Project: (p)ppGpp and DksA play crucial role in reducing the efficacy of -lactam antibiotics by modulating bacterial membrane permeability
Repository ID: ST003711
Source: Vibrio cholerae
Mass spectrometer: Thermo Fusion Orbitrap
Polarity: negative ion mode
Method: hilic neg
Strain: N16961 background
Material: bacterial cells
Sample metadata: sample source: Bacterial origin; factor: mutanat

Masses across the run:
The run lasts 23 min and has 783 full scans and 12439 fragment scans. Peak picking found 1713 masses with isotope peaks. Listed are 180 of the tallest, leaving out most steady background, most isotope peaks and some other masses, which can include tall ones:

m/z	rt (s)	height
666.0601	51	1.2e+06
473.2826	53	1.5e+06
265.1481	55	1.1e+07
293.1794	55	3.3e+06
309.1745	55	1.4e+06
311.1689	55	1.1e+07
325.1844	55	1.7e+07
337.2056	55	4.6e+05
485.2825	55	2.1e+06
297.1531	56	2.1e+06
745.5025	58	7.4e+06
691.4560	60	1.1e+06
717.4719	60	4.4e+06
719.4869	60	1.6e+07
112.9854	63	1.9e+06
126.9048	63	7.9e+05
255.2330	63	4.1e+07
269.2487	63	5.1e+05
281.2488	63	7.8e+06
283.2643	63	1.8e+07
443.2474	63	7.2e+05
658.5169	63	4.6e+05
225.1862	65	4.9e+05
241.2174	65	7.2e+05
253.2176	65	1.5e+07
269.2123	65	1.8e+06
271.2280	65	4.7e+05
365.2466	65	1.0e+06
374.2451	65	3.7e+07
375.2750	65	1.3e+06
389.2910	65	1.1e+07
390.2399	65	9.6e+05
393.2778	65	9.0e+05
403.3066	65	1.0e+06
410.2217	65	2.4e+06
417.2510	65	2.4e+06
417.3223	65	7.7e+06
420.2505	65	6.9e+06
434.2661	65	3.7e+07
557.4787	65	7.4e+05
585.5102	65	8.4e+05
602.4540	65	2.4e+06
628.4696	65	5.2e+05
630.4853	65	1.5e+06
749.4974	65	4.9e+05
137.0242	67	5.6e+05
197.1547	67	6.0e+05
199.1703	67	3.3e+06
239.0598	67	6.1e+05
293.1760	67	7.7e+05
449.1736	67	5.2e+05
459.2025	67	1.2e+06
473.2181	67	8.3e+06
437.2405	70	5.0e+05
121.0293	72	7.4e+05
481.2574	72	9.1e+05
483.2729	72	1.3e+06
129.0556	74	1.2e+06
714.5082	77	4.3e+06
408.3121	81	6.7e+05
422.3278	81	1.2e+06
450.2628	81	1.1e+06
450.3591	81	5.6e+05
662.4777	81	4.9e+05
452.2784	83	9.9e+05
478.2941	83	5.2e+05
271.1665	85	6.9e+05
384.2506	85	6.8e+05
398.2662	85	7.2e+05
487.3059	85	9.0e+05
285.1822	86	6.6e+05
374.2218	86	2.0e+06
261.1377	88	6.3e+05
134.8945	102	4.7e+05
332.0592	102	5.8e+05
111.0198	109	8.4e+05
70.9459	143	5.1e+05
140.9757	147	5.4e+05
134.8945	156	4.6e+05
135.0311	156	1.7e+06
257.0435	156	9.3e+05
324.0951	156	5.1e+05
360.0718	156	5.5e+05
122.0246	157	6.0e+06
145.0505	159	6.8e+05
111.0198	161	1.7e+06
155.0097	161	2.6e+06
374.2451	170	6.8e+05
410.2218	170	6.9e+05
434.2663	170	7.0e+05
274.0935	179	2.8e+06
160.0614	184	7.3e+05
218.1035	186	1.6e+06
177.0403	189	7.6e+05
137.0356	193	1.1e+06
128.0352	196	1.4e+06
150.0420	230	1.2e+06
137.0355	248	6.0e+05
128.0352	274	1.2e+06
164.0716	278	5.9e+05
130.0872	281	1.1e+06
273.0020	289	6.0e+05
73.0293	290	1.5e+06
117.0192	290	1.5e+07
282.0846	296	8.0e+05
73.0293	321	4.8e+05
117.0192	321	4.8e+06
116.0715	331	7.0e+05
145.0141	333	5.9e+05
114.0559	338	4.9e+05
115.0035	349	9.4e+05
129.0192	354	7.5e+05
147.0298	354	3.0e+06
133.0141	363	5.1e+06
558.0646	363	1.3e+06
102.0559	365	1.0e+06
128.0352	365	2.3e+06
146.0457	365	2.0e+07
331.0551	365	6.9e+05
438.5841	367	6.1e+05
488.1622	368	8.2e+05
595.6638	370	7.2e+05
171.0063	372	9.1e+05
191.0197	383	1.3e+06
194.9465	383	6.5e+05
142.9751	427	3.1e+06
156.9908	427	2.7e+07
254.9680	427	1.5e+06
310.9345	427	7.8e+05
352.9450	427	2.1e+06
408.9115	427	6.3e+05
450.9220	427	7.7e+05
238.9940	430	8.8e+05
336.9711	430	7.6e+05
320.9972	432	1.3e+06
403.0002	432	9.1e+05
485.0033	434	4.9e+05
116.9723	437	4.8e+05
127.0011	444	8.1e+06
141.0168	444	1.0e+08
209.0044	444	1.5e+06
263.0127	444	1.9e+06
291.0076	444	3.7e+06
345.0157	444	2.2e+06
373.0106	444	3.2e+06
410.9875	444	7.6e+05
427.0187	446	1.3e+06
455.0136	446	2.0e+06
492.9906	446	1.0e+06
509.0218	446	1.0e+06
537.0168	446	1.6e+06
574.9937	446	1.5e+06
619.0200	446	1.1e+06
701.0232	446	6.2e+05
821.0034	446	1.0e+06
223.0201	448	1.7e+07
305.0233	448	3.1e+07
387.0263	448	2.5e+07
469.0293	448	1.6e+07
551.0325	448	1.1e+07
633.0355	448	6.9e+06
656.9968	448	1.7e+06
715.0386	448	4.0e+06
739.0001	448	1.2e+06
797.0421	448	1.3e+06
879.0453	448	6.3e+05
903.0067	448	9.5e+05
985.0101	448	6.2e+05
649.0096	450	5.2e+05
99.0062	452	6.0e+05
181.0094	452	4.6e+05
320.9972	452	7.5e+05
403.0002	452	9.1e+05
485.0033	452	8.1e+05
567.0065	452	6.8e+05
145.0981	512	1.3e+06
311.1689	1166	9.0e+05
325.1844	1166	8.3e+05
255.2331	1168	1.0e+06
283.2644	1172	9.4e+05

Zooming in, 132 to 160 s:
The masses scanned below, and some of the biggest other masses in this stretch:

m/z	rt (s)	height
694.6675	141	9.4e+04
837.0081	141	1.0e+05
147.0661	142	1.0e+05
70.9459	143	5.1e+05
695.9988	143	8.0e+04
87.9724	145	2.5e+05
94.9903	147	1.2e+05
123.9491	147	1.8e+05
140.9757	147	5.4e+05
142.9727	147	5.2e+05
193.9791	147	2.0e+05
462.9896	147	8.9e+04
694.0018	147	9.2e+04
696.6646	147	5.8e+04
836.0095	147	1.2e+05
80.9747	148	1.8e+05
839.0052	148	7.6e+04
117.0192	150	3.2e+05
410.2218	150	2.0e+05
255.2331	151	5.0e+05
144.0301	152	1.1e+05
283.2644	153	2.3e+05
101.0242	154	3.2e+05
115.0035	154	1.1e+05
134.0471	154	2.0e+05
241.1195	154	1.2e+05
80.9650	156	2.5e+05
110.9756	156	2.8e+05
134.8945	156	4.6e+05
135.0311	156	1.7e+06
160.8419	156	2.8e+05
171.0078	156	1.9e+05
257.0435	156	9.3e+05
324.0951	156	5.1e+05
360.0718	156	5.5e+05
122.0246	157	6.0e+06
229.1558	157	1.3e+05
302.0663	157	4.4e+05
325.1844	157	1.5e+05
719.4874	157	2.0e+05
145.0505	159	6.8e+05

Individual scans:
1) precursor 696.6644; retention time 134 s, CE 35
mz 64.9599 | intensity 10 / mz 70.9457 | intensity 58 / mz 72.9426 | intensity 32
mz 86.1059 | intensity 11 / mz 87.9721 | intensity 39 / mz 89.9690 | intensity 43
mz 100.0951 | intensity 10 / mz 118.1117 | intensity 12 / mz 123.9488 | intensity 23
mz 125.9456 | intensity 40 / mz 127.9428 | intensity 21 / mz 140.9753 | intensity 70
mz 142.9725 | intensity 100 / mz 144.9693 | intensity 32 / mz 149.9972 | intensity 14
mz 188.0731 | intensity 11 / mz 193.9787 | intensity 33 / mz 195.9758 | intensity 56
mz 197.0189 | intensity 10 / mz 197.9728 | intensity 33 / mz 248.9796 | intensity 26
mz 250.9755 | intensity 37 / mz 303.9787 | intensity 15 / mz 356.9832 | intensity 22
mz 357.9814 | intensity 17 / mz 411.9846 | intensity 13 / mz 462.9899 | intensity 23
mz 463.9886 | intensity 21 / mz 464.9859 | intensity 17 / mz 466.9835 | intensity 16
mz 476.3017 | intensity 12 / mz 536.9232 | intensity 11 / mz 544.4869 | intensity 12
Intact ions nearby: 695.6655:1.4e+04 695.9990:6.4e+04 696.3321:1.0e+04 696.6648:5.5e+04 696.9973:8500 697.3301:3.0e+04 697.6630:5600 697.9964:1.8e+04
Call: Likely inorganic or metal-containing ion. (p = 0.80) The spectrum may be mixed.

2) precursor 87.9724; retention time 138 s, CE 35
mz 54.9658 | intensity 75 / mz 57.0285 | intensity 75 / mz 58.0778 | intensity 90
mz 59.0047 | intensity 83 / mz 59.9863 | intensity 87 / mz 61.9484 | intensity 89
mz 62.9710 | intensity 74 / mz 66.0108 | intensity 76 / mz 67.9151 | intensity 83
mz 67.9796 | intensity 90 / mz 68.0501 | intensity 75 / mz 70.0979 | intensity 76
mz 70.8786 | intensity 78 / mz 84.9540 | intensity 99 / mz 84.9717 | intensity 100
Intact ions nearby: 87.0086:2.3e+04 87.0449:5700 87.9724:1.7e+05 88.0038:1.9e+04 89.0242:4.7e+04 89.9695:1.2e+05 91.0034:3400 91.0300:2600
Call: Likely inorganic or metal-containing ion. (p = 0.65)

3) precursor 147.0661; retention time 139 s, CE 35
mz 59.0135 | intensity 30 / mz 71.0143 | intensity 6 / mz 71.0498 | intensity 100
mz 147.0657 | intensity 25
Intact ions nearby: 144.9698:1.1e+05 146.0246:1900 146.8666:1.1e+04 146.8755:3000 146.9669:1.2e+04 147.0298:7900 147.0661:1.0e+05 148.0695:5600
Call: Composition C6H11O4-; not identified further. (p = 1.00).
Assigned peaks: 59.0135 = C2H3O2- (C4H8O2 lost); 71.0143 = C3H3O2- (C3H8O2 lost); 71.0498 = C4H7O- (C2H4O3 lost); 147.0657 = precursor

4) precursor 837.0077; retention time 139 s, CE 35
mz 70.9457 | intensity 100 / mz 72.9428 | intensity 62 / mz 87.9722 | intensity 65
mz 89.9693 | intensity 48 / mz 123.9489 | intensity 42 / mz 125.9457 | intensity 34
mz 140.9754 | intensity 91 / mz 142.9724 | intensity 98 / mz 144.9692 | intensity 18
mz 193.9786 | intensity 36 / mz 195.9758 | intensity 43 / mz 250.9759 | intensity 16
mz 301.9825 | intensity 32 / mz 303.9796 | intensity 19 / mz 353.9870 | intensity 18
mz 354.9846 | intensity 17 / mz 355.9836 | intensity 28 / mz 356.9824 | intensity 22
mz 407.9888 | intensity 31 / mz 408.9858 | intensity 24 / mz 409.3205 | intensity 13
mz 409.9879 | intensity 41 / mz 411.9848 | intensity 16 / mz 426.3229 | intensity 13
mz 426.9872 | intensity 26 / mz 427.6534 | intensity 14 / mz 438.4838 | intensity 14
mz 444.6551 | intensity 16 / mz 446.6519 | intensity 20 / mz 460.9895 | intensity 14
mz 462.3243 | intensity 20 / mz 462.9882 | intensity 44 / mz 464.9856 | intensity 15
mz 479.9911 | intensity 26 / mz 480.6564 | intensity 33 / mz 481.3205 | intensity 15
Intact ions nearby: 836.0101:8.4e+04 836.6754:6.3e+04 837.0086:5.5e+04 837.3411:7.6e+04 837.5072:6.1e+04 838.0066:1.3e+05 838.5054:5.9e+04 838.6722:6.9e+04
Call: Likely multiply charged ion. This ion alone may not settle the call. (p = 0.90) The spectrum may be mixed.

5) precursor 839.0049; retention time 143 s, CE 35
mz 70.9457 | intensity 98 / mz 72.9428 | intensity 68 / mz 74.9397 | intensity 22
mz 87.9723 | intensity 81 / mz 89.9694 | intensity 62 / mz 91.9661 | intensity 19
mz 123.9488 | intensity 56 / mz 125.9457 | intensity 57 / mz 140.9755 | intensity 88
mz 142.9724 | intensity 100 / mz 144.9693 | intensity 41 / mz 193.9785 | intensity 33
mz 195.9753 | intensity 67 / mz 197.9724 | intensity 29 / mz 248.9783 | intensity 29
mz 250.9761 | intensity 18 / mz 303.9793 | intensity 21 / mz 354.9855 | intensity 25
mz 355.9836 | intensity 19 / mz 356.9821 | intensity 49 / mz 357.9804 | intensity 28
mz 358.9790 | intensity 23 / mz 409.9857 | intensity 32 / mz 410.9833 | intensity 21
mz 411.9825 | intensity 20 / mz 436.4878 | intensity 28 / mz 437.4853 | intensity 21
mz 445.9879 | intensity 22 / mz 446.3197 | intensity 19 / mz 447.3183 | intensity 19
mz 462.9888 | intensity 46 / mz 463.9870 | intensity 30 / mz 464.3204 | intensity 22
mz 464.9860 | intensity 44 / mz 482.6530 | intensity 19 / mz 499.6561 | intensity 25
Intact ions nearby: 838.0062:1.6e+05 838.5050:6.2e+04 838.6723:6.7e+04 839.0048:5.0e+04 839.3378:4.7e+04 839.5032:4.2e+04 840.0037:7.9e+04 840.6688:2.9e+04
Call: Likely multiply charged ion. This ion alone may not settle the call. (p = 0.90) The spectrum may be mixed.

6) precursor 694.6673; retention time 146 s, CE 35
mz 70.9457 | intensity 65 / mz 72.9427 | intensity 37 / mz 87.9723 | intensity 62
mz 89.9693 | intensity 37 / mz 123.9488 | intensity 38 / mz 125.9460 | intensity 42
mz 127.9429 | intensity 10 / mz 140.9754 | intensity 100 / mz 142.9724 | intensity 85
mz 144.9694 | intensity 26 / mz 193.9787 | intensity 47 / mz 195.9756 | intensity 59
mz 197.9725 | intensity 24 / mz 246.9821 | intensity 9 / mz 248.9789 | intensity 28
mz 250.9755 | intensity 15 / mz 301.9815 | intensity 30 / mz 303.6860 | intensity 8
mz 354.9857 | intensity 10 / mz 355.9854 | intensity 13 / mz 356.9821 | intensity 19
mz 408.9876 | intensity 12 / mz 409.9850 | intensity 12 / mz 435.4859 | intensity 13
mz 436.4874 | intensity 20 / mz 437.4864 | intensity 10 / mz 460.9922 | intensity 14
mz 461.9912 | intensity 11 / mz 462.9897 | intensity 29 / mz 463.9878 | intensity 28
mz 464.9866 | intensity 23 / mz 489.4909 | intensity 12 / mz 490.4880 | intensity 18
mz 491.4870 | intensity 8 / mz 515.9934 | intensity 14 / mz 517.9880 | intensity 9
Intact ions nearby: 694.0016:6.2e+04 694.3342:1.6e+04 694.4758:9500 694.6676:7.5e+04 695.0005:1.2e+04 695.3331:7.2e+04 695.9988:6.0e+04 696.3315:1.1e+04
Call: Likely inorganic or metal-containing ion. (p = 0.80) The spectrum may be mixed.

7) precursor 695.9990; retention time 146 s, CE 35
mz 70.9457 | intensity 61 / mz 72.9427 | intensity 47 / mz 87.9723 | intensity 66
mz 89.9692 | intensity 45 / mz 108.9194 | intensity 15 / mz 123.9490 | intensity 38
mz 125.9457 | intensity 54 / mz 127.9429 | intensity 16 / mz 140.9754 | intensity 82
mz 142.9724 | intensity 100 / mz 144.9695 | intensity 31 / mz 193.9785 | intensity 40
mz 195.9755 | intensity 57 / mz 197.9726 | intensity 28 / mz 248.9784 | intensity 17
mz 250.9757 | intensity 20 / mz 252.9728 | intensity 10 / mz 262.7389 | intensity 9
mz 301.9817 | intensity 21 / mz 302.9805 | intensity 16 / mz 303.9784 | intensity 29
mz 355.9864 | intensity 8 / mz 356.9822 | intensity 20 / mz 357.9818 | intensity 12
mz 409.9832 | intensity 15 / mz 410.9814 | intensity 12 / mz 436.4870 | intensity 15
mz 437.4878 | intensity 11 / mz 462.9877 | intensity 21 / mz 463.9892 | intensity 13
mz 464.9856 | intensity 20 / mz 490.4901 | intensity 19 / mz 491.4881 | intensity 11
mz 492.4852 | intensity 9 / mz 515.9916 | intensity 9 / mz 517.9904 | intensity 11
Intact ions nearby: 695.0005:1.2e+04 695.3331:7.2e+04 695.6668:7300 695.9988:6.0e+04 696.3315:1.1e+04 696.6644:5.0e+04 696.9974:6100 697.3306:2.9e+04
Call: Likely inorganic or metal-containing ion. (p = 0.80) The spectrum may be mixed.

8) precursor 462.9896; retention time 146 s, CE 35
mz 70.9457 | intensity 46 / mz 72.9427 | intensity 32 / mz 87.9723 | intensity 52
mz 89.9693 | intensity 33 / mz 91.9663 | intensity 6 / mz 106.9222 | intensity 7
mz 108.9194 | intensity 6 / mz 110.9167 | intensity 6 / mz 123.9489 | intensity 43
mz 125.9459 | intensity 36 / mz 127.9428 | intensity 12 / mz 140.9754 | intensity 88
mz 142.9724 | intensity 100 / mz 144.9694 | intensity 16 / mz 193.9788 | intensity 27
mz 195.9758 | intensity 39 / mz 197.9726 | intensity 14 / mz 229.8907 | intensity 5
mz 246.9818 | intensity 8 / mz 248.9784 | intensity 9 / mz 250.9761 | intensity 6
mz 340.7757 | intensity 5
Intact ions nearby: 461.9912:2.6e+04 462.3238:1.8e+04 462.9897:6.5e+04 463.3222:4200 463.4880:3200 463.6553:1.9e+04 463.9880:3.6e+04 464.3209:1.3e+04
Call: Likely inorganic or metal-containing ion. (p = 0.80)

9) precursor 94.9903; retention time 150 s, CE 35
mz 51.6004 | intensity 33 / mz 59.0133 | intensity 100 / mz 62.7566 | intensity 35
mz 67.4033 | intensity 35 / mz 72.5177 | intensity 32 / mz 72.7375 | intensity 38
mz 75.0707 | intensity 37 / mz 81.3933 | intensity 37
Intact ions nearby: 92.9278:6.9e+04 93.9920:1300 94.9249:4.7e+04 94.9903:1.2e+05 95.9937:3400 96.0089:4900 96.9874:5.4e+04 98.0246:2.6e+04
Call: Best ion formula, uncertain: C2H4ClO2-. This scan alone may not settle the call. Much of the strong signal is not assigned to this ion.

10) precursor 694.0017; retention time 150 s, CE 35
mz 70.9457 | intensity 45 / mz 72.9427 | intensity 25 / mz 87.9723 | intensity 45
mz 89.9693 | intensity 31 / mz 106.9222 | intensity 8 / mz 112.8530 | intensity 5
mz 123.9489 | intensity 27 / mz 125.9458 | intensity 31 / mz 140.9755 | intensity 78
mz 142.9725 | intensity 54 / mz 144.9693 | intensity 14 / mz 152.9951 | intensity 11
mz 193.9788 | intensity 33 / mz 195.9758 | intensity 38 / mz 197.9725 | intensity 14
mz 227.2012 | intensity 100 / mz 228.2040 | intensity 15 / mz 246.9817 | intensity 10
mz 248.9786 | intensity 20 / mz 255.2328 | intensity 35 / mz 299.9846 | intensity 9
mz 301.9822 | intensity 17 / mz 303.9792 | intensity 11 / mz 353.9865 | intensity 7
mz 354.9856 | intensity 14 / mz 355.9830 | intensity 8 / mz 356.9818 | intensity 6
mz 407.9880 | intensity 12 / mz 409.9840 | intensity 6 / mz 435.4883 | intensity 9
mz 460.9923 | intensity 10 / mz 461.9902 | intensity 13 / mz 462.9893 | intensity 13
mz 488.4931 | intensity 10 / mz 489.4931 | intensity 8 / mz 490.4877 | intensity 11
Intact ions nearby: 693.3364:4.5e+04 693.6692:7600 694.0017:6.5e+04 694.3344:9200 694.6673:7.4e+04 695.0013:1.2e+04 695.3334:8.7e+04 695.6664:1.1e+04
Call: Likely inorganic or metal-containing ion. (p = 0.80) The spectrum may be mixed.

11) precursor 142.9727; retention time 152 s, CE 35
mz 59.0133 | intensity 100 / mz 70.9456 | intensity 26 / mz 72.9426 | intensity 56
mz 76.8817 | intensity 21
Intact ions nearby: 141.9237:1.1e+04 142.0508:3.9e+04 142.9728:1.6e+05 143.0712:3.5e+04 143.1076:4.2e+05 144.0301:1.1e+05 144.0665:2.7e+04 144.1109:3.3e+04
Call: Likely inorganic or metal-containing ion. This scan alone may not settle the call. (p = 0.78) The spectrum may be mixed.

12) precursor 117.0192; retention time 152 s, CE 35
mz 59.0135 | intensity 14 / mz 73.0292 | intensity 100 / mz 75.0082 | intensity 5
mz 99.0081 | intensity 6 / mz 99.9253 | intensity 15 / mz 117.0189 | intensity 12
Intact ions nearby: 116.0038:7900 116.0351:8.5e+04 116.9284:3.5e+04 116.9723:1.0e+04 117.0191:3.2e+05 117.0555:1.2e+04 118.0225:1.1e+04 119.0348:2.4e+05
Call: Tentatively Succinic acid, O=C(O)CCC(=O)O (C4H6O4, [M-H]-). (p = 0.63).
Assigned peaks: 59.0135 = C2H3O2- (C2H2O2 lost); 73.0292 = C3H5O2- (CO2 lost); 75.0082 = C2H3O3- (C2H2O lost); 99.0081 = C4H3O3- (H2O lost); 117.0189 = precursor
Ranked candidates for C4H6O4 [M-H]-: Succinic acid, O=C(O)CCC(=O)O: 0.63; not listed: 0.37

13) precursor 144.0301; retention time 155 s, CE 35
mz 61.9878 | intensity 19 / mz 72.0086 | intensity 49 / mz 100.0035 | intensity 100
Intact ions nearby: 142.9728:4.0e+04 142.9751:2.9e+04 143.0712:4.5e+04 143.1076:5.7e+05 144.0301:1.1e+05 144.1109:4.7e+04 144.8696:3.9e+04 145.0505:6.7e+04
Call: Composition C5H6NO4-; not identified further. (p = 0.94).
Assigned peaks: 72.0086 = C2H2NO2- (C3H4O2 lost); 100.0035 = C3H2NO3- (C2H4O lost)

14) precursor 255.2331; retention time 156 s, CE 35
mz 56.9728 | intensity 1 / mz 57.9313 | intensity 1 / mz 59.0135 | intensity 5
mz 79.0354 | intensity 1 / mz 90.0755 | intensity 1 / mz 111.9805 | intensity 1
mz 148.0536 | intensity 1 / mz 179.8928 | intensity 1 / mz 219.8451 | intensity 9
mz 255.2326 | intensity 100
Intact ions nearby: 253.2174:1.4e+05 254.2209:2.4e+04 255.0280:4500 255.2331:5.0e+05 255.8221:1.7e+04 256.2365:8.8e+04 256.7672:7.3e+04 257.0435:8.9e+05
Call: Best ion formula, uncertain: C16H31O2-. This scan alone may not settle the call.

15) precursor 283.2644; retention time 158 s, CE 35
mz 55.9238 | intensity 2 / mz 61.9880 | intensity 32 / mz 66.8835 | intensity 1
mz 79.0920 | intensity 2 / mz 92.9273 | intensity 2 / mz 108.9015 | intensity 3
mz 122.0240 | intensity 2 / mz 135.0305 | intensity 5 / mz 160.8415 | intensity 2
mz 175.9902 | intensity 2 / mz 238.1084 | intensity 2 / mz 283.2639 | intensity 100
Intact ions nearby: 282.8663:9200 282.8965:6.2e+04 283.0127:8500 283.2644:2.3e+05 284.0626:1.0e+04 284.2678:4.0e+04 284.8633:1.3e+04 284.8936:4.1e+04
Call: Best ion formula, uncertain: C18H35O2-.

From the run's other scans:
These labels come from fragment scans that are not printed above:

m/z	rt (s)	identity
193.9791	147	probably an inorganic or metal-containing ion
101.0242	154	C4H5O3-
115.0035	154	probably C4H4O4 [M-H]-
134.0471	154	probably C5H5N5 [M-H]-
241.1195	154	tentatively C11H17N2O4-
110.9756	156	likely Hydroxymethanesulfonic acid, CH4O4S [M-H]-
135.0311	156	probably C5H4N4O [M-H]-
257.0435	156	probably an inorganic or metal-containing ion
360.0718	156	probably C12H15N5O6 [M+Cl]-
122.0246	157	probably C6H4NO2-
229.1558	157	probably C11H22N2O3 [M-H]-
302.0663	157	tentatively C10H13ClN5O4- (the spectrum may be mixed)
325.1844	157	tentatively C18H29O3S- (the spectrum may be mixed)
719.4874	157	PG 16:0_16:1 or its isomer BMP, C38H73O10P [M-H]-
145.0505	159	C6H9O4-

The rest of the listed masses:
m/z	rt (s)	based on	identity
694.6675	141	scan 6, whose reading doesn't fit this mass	not assigned
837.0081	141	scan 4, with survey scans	probably an isotope peak of 836.6753
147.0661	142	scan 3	C6H11O4-
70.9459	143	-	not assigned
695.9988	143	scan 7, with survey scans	probably an isotope peak of 694.0018
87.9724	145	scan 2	probably an inorganic or metal-containing ion
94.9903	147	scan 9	tentatively C2H4ClO2- (the spectrum may be mixed)
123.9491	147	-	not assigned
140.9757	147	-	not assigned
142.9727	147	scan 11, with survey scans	probably an isotope peak of 140.9757
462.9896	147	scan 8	probably an inorganic or metal-containing ion
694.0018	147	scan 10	probably an inorganic or metal-containing ion
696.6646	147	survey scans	probably an isotope peak of 694.6675
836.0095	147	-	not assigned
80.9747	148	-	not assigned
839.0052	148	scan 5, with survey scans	probably an isotope peak of 838.0064
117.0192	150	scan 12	tentatively Succinic acid, C4H6O4 [M-H]-
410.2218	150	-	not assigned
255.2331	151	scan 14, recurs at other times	tentatively C16H31O2- (perhaps background, or a peak's tail)
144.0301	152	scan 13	C5H6NO4-
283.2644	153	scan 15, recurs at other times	tentatively C18H35O2- (perhaps background, or a peak's tail)
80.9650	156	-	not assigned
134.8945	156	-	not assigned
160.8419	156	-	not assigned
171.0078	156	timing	probably [M+Cl]- of the molecule that gives 135.0311 (C5H4N4O)
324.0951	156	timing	probably [M-H]- of the molecule that gives 360.0718 (C12H15N5O6)

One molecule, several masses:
- At 156 s, 2 masses probably come from one molecule, C5H4N4O: 135.0311 [M-H]- and 171.0078 [M+Cl]-.
- At 156 s, 2 masses probably come from one molecule, C12H15N5O6: 360.0718 [M+Cl]- and 324.0951 [M-H]-.